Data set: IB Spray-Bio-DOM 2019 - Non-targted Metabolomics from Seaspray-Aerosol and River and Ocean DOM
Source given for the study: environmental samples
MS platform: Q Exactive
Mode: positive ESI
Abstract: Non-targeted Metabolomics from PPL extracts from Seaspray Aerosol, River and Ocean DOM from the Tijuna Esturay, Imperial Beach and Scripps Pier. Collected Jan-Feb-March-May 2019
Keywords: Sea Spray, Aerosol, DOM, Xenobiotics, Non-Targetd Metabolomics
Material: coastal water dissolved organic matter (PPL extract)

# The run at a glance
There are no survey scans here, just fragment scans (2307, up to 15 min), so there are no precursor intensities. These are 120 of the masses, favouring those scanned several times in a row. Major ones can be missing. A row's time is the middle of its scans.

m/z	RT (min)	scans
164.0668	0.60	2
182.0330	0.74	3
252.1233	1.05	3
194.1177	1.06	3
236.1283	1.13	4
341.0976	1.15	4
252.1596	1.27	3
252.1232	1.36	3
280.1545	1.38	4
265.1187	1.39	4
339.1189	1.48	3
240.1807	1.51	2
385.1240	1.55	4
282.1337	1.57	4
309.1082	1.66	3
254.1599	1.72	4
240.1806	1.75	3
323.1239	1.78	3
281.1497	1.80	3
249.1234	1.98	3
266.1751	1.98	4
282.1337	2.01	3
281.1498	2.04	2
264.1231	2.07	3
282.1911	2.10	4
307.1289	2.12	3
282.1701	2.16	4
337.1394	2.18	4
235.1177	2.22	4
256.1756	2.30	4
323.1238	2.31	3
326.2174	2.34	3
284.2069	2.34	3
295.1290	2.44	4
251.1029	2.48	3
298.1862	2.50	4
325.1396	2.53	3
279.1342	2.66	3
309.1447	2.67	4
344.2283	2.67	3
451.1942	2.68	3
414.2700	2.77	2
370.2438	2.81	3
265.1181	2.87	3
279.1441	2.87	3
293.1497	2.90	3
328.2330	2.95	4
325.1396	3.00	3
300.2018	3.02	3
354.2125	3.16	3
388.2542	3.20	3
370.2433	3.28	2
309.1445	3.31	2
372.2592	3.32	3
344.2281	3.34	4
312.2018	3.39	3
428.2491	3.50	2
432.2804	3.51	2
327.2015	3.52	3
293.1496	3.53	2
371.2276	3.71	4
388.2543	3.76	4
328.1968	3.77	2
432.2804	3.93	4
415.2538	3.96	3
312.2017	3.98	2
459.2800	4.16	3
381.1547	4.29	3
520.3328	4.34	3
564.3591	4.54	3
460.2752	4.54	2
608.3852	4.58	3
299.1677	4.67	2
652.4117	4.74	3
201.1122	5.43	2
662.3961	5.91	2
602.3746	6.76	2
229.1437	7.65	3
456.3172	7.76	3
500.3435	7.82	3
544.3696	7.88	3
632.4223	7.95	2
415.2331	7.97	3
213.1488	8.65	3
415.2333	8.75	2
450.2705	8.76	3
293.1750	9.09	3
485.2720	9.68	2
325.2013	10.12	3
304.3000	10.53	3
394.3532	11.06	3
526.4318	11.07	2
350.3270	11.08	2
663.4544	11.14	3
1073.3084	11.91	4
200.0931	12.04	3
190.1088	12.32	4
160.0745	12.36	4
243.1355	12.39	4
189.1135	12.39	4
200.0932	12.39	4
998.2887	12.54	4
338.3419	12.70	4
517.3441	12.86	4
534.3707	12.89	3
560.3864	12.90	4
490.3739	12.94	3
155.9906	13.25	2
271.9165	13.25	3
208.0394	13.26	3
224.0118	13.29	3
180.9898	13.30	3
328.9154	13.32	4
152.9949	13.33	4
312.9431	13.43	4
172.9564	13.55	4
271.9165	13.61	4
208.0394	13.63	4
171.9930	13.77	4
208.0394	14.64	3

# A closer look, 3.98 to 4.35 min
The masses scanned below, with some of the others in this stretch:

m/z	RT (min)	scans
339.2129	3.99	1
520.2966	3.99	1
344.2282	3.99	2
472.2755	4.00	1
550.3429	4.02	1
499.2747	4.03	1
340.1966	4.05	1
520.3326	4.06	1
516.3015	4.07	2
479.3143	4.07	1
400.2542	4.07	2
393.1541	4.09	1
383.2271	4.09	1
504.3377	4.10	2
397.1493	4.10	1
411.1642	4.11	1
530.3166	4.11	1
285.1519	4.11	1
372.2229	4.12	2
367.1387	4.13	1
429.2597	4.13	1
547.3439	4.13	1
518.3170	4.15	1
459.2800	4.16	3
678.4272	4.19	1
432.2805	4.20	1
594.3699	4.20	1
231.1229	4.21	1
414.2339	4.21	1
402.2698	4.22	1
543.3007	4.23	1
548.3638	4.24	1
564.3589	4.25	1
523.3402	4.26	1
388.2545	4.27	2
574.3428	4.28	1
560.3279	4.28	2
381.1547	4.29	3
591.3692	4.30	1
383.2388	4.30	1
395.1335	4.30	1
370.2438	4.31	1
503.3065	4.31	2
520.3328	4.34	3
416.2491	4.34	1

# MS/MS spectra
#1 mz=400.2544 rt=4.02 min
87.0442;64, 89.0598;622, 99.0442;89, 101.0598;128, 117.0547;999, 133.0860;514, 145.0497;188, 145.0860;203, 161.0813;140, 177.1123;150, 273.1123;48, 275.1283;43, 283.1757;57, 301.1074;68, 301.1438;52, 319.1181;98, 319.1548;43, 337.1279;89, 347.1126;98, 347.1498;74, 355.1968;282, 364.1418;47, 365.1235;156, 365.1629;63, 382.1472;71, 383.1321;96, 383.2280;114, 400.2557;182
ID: Ion C17H38NO9+, likely [M+NH4]+ of C17H34O9; structure open. Class: Carboxylic acids and derivatives.
Annotated peaks: m/z 87.0442 C4H7O2+; m/z 89.0598 C4H9O2+; m/z 99.0442 C5H7O2+; m/z 101.0598 C5H9O2+; m/z 117.0547 C5H9O3+; m/z 145.0497 C6H9O4+; m/z 145.0860 C7H13O3+; m/z 161.0813 C7H13O4+; m/z 177.1123 C8H17O4+; m/z 283.1757 C12H27O7+; m/z 355.1968 C15H31O9+; m/z 383.2280 C17H35O9+; m/z 400.2557 C17H38NO9+ precursor
Candidates for C17H34O9 [M+NH4]+, with the chance of each: CCOC(=O)CCOCCOCCOCCOCCOCCOCCO (0.44); CCOCCOCCOCCOCCOCCOCCOCC(=O)OC (0.03); not listed (0.53)

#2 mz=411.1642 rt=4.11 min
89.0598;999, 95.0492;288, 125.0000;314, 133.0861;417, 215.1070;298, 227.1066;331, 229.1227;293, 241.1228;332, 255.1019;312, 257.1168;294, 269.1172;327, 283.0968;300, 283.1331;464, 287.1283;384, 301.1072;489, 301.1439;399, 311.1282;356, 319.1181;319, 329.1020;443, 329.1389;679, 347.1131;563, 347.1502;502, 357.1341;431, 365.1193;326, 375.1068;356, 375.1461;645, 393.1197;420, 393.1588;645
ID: Tentatively Bruceine D, CC1=CC(=O)C(O)C2(C)C1CC1OC(=O)C(O)C3(O)C4(C)OCC13C2C(O)C4O or a related isomer (C20H26O9, [M+H]+).
Annotated peaks: m/z 89.0598 C4H9O2+; m/z 95.0492 C6H7O+; m/z 215.1070 C14H15O2+; m/z 227.1066 C15H15O2+; m/z 229.1227 C15H17O2+; m/z 241.1228 C16H17O2+; m/z 257.1168 C16H17O3+; m/z 269.1172 C17H17O3+; m/z 283.0968 C17H15O4+; m/z 283.1331 C18H19O3+; m/z 287.1283 C17H19O4+; m/z 301.1072 C17H17O5+; m/z 301.1439 C18H21O4+; m/z 311.1282 C19H19O4+; m/z 319.1181 C17H19O6+; m/z 329.1020 C18H17O6+; m/z 329.1389 C19H21O5+; m/z 347.1131 C18H19O7+; m/z 347.1502 C19H23O6+; m/z 357.1341 C20H21O6+

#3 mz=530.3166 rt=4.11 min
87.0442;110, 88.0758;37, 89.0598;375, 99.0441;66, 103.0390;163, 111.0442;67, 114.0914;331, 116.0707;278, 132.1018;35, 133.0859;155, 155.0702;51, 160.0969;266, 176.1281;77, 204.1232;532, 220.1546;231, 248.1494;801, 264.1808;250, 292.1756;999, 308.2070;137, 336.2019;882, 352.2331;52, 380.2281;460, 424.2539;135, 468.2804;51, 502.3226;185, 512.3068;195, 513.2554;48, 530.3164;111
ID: Tentative composition C23H48NO12+.
Annotated peaks: m/z 87.0442 C4H7O2+; m/z 89.0598 C4H9O2+; m/z 99.0441 C5H7O2+; m/z 103.0390 C4H7O3+; m/z 111.0442 C6H7O2+; m/z 114.0914 C6H12NO+; m/z 116.0707 C5H10NO2+; m/z 155.0702 C8H11O3+; m/z 160.0969 C7H14NO3+; m/z 176.1281 C8H18NO3+; m/z 204.1232 C9H18NO4+; m/z 220.1546 C10H22NO4+; m/z 248.1494 C11H22NO5+; m/z 264.1808 C12H26NO5+; m/z 292.1756 C13H26NO6+; m/z 308.2070 C14H30NO6+; m/z 336.2019 C15H30NO7+; m/z 352.2331 C16H34NO7+; m/z 380.2281 C17H34NO8+; m/z 424.2539 C19H38NO9+; m/z 468.2804 C21H42NO10+; m/z 502.3226 C22H48NO11+; m/z 512.3068 C23H46NO11+; m/z 530.3164 C23H48NO12+ precursor

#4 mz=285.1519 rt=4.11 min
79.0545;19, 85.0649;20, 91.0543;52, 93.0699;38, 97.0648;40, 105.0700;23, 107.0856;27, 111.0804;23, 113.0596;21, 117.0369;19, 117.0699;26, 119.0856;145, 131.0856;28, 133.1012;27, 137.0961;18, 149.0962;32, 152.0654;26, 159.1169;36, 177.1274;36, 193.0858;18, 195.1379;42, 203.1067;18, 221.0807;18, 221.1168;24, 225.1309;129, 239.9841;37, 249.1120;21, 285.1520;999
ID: Tentative composition C15H25O3S+.
Annotated peaks: m/z 79.0545 C6H7+; m/z 85.0649 C5H9O+; m/z 91.0543 C7H7+; m/z 93.0699 C7H9+; m/z 97.0648 C6H9O+; m/z 105.0700 C8H9+; m/z 107.0856 C8H11+; m/z 111.0804 C7H11O+; m/z 113.0596 C6H9O2+; m/z 117.0369 C5H9OS+; m/z 117.0699 C9H9+; m/z 119.0856 C9H11+; m/z 131.0856 C10H11+; m/z 137.0961 C9H13O+; m/z 149.0962 C10H13O+; m/z 152.0654 C9H12S+•; m/z 159.1169 C12H15+; m/z 177.1274 C12H17O+; m/z 193.0858 C11H13O3+; m/z 195.1379 C12H19O2+; m/z 203.1067 C13H15O2+; m/z 221.1168 C13H17O3+; m/z 225.1309 C13H21OS+; m/z 285.1520 C15H25O3S+ precursor

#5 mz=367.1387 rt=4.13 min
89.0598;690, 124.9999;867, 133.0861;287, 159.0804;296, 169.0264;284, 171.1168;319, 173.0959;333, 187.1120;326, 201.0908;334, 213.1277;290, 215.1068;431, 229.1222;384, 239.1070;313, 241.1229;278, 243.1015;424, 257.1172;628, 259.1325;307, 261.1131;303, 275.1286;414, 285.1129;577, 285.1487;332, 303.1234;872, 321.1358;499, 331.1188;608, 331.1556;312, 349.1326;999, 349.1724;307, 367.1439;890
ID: Neutral losses: 2 H2O to 331.1188, CH2O2 + H2O to 303.1234. Small ions: 171.1168 C13H15+, 89.0598 C4H9O2+.

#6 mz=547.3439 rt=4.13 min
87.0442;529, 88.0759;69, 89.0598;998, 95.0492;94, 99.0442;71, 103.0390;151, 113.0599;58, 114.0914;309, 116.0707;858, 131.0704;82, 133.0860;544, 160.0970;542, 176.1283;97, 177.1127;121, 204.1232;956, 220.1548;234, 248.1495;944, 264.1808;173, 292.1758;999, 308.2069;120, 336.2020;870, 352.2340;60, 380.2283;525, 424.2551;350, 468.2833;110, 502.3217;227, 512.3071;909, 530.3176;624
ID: Ion C23H51N2O12+, likely [M+NH4]+ of C23H47NO12; structure open.
Annotated peaks: m/z 87.0442 C4H7O2+; m/z 88.0759 C4H10NO+; m/z 89.0598 C4H9O2+; m/z 95.0492 C6H7O+; m/z 99.0442 C5H7O2+; m/z 103.0390 C4H7O3+; m/z 113.0599 C6H9O2+; m/z 114.0914 C6H12NO+; m/z 116.0707 C5H10NO2+; m/z 131.0704 C6H11O3+; m/z 160.0970 C7H14NO3+; m/z 176.1283 C8H18NO3+; m/z 177.1127 C8H17O4+; m/z 204.1232 C9H18NO4+; m/z 220.1548 C10H22NO4+; m/z 248.1495 C11H22NO5+; m/z 264.1808 C12H26NO5+; m/z 292.1758 C13H26NO6+; m/z 308.2069 C14H30NO6+; m/z 352.2340 C16H34NO7+; m/z 502.3217 C22H48NO11+; m/z 512.3071 C23H46NO11+; m/z 530.3176 C23H48NO12+

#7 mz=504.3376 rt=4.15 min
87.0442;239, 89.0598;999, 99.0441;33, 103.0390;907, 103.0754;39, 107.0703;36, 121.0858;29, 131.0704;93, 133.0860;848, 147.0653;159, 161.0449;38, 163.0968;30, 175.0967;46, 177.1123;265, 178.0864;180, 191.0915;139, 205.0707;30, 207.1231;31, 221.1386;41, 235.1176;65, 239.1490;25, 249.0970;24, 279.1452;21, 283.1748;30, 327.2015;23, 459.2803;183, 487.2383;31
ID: Ion C22H50NO11+, likely [M+NH4]+ of C22H46O11; structure open.
Annotated peaks: m/z 87.0442 C4H7O2+; m/z 89.0598 C4H9O2+; m/z 103.0390 C4H7O3+; m/z 131.0704 C6H11O3+; m/z 147.0653 C6H11O4+; m/z 175.0967 C8H15O4+; m/z 177.1123 C8H17O4+; m/z 178.0864 C10H12NO2+; m/z 191.0915 C8H15O5+; m/z 221.1386 C10H21O5+; m/z 235.1176 C10H19O6+; m/z 459.2803 C20H43O11+

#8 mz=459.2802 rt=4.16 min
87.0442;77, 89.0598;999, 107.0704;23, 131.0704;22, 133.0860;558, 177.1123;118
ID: Ion formula C20H43O11+; adduct and structure open.
Annotated peaks: m/z 87.0442 C4H7O2+; m/z 89.0598 C4H9O2+; m/z 177.1123 C8H17O4+

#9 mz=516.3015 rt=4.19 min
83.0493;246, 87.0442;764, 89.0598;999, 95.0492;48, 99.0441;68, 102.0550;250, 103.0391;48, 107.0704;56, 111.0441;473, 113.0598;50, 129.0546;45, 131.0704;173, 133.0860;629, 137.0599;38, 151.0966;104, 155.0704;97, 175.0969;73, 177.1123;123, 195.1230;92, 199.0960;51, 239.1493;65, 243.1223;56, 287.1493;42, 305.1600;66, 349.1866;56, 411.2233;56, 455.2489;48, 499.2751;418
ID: Tentative composition C22H46NO12+.
Annotated peaks: m/z 83.0493 C5H7O+; m/z 87.0442 C4H7O2+; m/z 89.0598 C4H9O2+; m/z 95.0492 C6H7O+; m/z 99.0441 C5H7O2+; m/z 103.0391 C4H7O3+; m/z 107.0704 C4H11O3+; m/z 111.0441 C6H7O2+; m/z 113.0598 C6H9O2+; m/z 129.0546 C6H9O3+; m/z 131.0704 C6H11O3+; m/z 151.0966 C6H15O4+; m/z 155.0704 C8H11O3+; m/z 175.0969 C8H15O4+; m/z 177.1123 C8H17O4+; m/z 195.1230 C8H19O5+; m/z 199.0960 C10H15O4+; m/z 239.1493 C10H23O6+; m/z 243.1223 C12H19O5+; m/z 411.2233 C18H35O10+; m/z 455.2489 C20H39O11+; m/z 499.2751 C22H43O12+

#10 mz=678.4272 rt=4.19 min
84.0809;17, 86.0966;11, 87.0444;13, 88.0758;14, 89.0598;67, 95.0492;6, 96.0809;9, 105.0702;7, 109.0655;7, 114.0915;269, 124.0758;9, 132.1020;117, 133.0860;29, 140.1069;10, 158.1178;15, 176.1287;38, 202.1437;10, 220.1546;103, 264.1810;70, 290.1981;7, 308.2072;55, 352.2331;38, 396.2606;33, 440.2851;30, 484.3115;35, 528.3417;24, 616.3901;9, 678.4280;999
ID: Small ions: 158.1178 C8H16NO2+, 132.1020 C6H14NO2+, 114.0915 C6H12NO+, 89.0598 C4H9O2+, 88.0758 C4H10NO+, 84.0809 C5H10N+. Formula candidates: C30H64NO15+, score 0.37.

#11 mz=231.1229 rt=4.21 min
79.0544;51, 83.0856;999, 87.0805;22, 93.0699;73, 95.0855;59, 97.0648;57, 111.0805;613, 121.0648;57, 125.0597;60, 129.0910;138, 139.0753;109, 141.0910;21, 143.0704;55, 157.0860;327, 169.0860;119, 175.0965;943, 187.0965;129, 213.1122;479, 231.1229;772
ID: A weak lead: MG 8:1;O2, C11H20O6, [M+H-H2O]+.
Annotated peaks: m/z 79.0544 C6H7+; m/z 83.0856 C6H11+; m/z 93.0699 C7H9+; m/z 95.0855 C7H11+; m/z 97.0648 C6H9O+; m/z 111.0805 C7H11O+; m/z 121.0648 C8H9O+; m/z 125.0597 C7H9O2+; m/z 129.0910 C7H13O2+; m/z 139.0753 C8H11O2+; m/z 143.0704 C7H11O3+; m/z 157.0860 C8H13O3+; m/z 169.0860 C9H13O3+; m/z 175.0965 C8H15O4+; m/z 187.0965 C9H15O4+; m/z 213.1122 C11H17O4+; m/z 231.1229 C11H19O5+ precursor

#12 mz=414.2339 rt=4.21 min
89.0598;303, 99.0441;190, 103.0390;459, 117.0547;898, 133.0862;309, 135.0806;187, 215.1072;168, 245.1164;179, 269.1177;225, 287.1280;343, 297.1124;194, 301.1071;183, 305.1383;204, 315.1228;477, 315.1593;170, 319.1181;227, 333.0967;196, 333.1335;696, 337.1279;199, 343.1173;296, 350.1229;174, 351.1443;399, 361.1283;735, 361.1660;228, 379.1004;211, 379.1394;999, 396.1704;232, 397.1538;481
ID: Ion formula C17H36NO10+; adduct and structure open. This scan alone may not settle the call. Much of the strong signal is not assigned to this ion.

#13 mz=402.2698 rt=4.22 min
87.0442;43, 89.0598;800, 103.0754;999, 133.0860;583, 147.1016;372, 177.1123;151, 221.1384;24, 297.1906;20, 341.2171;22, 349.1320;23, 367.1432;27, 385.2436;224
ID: Likely COCCOCCOCCOCCOCCOCCOCCOCCO (C17H36O9, [M+NH4]+).
Annotated peaks: m/z 87.0442 C4H7O2+; m/z 89.0598 C4H9O2+; m/z 103.0754 C5H11O2+ from *CCOCCOC; m/z 147.1016 C7H15O3+ from *CCOCCOCCOC; m/z 177.1123 C8H17O4+; m/z 385.2436 C17H37O9+
Candidates for C17H36O9 [M+NH4]+, with the chance of each: COCCOCCOCCOCCOCCOCCOCCOCCO (0.77); not listed (0.23)

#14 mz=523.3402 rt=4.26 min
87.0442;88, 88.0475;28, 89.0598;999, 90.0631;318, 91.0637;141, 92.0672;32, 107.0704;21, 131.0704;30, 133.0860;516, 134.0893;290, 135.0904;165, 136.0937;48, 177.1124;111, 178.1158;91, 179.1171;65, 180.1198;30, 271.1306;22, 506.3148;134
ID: Neutral losses: NH3 to 506.3148. Small ions: 89.0598 C4H9O2+, 87.0442 C4H7O2+.

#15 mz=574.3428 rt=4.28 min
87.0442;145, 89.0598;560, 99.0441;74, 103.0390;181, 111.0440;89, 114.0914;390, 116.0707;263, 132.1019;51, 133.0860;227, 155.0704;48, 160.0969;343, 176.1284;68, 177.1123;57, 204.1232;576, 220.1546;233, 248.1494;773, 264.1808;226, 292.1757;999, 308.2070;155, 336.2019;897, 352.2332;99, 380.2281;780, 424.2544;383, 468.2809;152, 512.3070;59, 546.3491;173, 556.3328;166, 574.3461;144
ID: Tentative composition C25H52NO13+.
Annotated peaks: m/z 87.0442 C4H7O2+; m/z 89.0598 C4H9O2+; m/z 99.0441 C5H7O2+; m/z 103.0390 C4H7O3+; m/z 111.0440 C6H7O2+; m/z 114.0914 C6H12NO+; m/z 116.0707 C5H10NO2+; m/z 132.1019 C6H14NO2+; m/z 155.0704 C8H11O3+; m/z 160.0969 C7H14NO3+; m/z 176.1284 C8H18NO3+; m/z 177.1123 C8H17O4+; m/z 204.1232 C9H18NO4+; m/z 220.1546 C10H22NO4+; m/z 248.1494 C11H22NO5+; m/z 264.1808 C12H26NO5+; m/z 292.1757 C13H26NO6+; m/z 308.2070 C14H30NO6+; m/z 336.2019 C15H30NO7+; m/z 352.2332 C16H34NO7+; m/z 380.2281 C17H34NO8+; m/z 424.2544 C19H38NO9+; m/z 468.2809 C21H42NO10+; m/z 512.3070 C23H46NO11+; m/z 546.3491 C24H52NO12+; m/z 556.3328 C25H50NO12+; m/z 574.3461 C25H52NO13+ precursor

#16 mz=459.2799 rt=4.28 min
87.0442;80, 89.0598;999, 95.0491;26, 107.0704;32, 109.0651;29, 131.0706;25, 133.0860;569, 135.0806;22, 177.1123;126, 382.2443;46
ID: Likely decaethylene glycol, OCCOCCOCCOCCOCCOCCOCCOCCOCCOCCO (C20H42O11, [M+H]+).
Annotated peaks: m/z 87.0442 C4H7O2+; m/z 89.0598 C4H9O2+ from *CCOCCO; m/z 177.1123 C8H17O4+ from *CCOCCOCCOCCO
Candidates for C20H42O11 [M+H]+, with the chance of each: decaethylene glycol, OCCOCCOCCOCCOCCOCCOCCOCCOCCOCCO (0.77); not listed (0.23)

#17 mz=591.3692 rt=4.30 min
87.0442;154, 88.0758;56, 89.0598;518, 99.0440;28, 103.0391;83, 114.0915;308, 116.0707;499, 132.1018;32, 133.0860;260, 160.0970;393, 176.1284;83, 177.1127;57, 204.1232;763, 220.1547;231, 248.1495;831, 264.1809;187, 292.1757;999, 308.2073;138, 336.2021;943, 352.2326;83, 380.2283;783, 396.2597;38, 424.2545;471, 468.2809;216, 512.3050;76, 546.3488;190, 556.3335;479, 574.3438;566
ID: Tentative composition C25H55N2O13+. Another ion of the same compound would help confirm this.
Annotated peaks: m/z 87.0442 C4H7O2+; m/z 88.0758 C4H10NO+; m/z 89.0598 C4H9O2+; m/z 103.0391 C4H7O3+; m/z 114.0915 C6H12NO+; m/z 116.0707 C5H10NO2+; m/z 160.0970 C7H14NO3+; m/z 176.1284 C8H18NO3+; m/z 177.1127 C8H17O4+; m/z 204.1232 C9H18NO4+; m/z 220.1547 C10H22NO4+; m/z 248.1495 C11H22NO5+; m/z 264.1809 C12H26NO5+; m/z 292.1757 C13H26NO6+; m/z 308.2073 C14H30NO6+; m/z 352.2326 C16H34NO7+; m/z 546.3488 C24H52NO12+; m/z 556.3335 C25H50NO12+; m/z 574.3438 C25H52NO13+

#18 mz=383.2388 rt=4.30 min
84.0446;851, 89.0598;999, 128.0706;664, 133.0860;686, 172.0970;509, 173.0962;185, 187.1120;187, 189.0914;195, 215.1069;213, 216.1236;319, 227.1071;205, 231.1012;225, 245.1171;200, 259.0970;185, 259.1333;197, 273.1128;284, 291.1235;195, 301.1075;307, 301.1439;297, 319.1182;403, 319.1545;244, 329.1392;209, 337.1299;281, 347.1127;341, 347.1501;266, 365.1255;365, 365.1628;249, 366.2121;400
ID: Neutral losses: NH3 to 366.2121. Small ions: 172.0970 C8H14NO3+, 128.0706 C6H10NO2+, 89.0598 C4H9O2+, 84.0446 C4H6NO+. Formula candidates: C16H35N2O8+, score 0.14.

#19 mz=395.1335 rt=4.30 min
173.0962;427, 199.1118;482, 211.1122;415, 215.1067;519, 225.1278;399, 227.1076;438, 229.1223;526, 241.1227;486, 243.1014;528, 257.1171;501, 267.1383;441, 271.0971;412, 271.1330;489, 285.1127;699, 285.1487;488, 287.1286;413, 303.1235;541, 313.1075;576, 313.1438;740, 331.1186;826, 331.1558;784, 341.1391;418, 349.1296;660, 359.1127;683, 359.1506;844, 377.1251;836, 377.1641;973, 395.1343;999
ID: Ion C19H23O9+, likely [M+H]+ of C19H22O9; structure open.
Annotated peaks: m/z 173.0962 C12H13O+; m/z 199.1118 C14H15O+; m/z 211.1122 C15H15O+; m/z 215.1067 C14H15O2+; m/z 225.1278 C16H17O+; m/z 227.1076 C15H15O2+; m/z 229.1223 C15H17O2+; m/z 241.1227 C16H17O2+; m/z 243.1014 C15H15O3+; m/z 257.1171 C16H17O3+; m/z 271.0971 C16H15O4+; m/z 271.1330 C17H19O3+; m/z 285.1127 C17H17O4+; m/z 287.1286 C17H19O4+; m/z 303.1235 C17H19O5+; m/z 313.1075 C18H17O5+; m/z 331.1186 C18H19O6+; m/z 349.1296 C18H21O7+; m/z 359.1127 C19H19O7+; m/z 395.1343 C19H23O9+ precursor

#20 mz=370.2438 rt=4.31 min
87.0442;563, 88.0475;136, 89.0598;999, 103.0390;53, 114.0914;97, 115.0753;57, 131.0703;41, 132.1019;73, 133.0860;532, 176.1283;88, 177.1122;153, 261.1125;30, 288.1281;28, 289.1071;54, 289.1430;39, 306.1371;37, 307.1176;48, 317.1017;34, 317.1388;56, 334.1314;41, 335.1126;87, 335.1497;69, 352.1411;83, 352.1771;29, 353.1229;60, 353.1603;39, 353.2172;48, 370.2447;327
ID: Ion C16H36NO8+, likely [M+NH4]+ of C16H32O8; structure open.
Annotated peaks: m/z 87.0442 C4H7O2+; m/z 89.0598 C4H9O2+; m/z 103.0390 C4H7O3+; m/z 115.0753 C6H11O2+; m/z 131.0703 C6H11O3+; m/z 176.1283 C8H18NO3+; m/z 177.1122 C8H17O4+; m/z 353.2172 C16H33O8+; m/z 370.2447 C16H36NO8+ precursor
Candidates, with the chance of each: 1,4,7,10,13,16,19,22-octaoxacyclotetracosane, C1COCCOCCOCCOCCOCCOCCOCCO1 as [M+NH4]+ (0.31); NCCOCCOCCOCCOCCOCCOCCOCCO as [M+H]+ (0.04); not listed (0.65)

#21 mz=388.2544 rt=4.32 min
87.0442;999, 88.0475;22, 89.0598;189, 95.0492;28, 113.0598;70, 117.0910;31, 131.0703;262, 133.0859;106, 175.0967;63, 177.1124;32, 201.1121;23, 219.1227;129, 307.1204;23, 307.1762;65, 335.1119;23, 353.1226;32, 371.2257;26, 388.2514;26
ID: [M+NH4]+ of C16H34O9; best candidate, uncertain: Octaethylene glycol, OCCOCCOCCOCCOCCOCCOCCOCCO.
Annotated peaks: m/z 87.0442 C4H7O2+; m/z 89.0598 C4H9O2+; m/z 113.0598 C6H9O2+; m/z 131.0703 C6H11O3+; m/z 175.0967 C8H15O4+; m/z 307.1762 C14H27O7+; m/z 388.2514 C16H38NO9+ precursor
Candidates for C16H34O9 [M+NH4]+, with the chance of each: Octaethylene glycol, OCCOCCOCCOCCOCCOCCOCCOCCO (0.66); not listed (0.34)

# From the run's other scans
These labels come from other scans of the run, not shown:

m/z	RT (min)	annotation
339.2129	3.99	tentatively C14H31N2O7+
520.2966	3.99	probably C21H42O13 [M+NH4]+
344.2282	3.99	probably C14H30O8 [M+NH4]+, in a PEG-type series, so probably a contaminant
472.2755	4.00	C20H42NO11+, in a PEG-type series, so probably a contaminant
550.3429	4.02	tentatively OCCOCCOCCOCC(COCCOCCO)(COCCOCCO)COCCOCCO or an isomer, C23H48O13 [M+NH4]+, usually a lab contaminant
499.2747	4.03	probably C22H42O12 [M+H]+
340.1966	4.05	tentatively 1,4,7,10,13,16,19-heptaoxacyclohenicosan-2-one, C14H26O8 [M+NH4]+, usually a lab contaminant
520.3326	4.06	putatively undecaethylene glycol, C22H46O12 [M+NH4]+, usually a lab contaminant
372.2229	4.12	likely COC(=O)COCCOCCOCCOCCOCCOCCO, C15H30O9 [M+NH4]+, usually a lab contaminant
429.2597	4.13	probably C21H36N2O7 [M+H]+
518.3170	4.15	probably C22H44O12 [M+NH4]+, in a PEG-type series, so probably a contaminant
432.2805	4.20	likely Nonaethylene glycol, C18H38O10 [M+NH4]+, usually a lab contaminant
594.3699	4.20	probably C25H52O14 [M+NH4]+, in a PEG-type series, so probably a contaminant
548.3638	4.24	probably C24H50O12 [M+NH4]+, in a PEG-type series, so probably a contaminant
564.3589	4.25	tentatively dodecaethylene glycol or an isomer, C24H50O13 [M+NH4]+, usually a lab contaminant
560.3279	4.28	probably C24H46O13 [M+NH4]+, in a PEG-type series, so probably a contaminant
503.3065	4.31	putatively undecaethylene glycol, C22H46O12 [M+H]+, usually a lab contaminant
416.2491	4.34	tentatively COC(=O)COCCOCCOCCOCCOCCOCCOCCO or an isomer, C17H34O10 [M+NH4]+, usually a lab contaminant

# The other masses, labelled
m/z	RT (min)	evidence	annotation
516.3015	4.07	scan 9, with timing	probably [M+NH4]+ of the molecule that gives 499.2747 (C22H42O12)
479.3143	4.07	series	likely a PEG-type polymer or detergent, in a series with steps of C2H4O
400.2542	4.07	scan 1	probably C17H34O9 [M+NH4]+, in a PEG-type series, so probably a contaminant
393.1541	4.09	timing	probably [M+H-H2O]+ of the molecule that gives 411.1642 (tentatively Bruceine D or an isomer)
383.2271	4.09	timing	probably [M+H]+ of the molecule that gives 400.2542 (C17H34O9), in a PEG-type series, so probably a contaminant
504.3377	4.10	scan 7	probably C22H46O11 [M+NH4]+, in a PEG-type series, so probably a contaminant
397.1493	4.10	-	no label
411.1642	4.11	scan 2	tentatively Bruceine D or an isomer, C20H26O9 [M+H]+
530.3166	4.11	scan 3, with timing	probably [M+H]+ of the molecule that gives 547.3439 (C23H47NO12)
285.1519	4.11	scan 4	tentatively C15H25O3S+
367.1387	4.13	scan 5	no label
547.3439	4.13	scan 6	probably C23H47NO12 [M+NH4]+
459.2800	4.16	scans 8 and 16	likely decaethylene glycol, C20H42O11 [M+H]+, usually a lab contaminant
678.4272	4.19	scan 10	no label
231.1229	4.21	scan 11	tentatively MG 8:1;O2, C11H20O6 [M+H-H2O]+
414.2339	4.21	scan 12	probably C17H36NO10+ (the spectrum may be mixed)
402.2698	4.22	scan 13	likely COCCOCCOCCOCCOCCOCCOCCOCCO, C17H36O9 [M+NH4]+, usually a lab contaminant
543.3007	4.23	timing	probably [M+H]+ of the molecule that gives 560.3279 (C24H46O13), in a PEG-type series, so probably a contaminant
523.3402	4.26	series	likely a PEG-type polymer or detergent, in a series with steps of C2H4O
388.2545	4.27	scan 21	tentatively Octaethylene glycol, C16H34O9 [M+NH4]+, usually a lab contaminant
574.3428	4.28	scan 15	tentatively C25H52NO13+, in a PEG-type series, so probably a contaminant
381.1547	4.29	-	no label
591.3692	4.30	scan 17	tentatively C25H55N2O13+
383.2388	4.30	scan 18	no label
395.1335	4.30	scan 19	probably C19H22O9 [M+H]+
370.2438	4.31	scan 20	probably C16H32O8 [M+NH4]+
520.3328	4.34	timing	probably [M+NH4]+ of the molecule that gives 503.3065 (putatively undecaethylene glycol), usually a lab contaminant

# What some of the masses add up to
- At 4.03 min, 2 masses probably come from one molecule, C22H42O12: 499.2747 [M+H]+ and 516.3015 [M+NH4]+.
- At 4.07 min, 2 masses probably come from one molecule, C17H34O9, in a PEG-type series, so probably a contaminant: 400.2542 [M+NH4]+ and 383.2271 [M+H]+.
- At 4.11 min, 2 masses probably come from one molecule, tentatively Bruceine D or an isomer (C20H26O9): 411.1642 [M+H]+ and 393.1541 [M+H-H2O]+.
- At 4.13 min, 2 masses probably come from one molecule, C23H47NO12: 547.3439 [M+NH4]+ and 530.3166 [M+H]+.
- At 4.28 min, 2 masses probably come from one molecule, C24H46O13, in a PEG-type series, so probably a contaminant: 560.3279 [M+NH4]+ and 543.3007 [M+H]+.
- At 4.31 min, 2 masses probably come from one molecule, putatively undecaethylene glycol (C22H46O12), usually a lab contaminant: 503.3065 [M+H]+ and 520.3328 [M+NH4]+.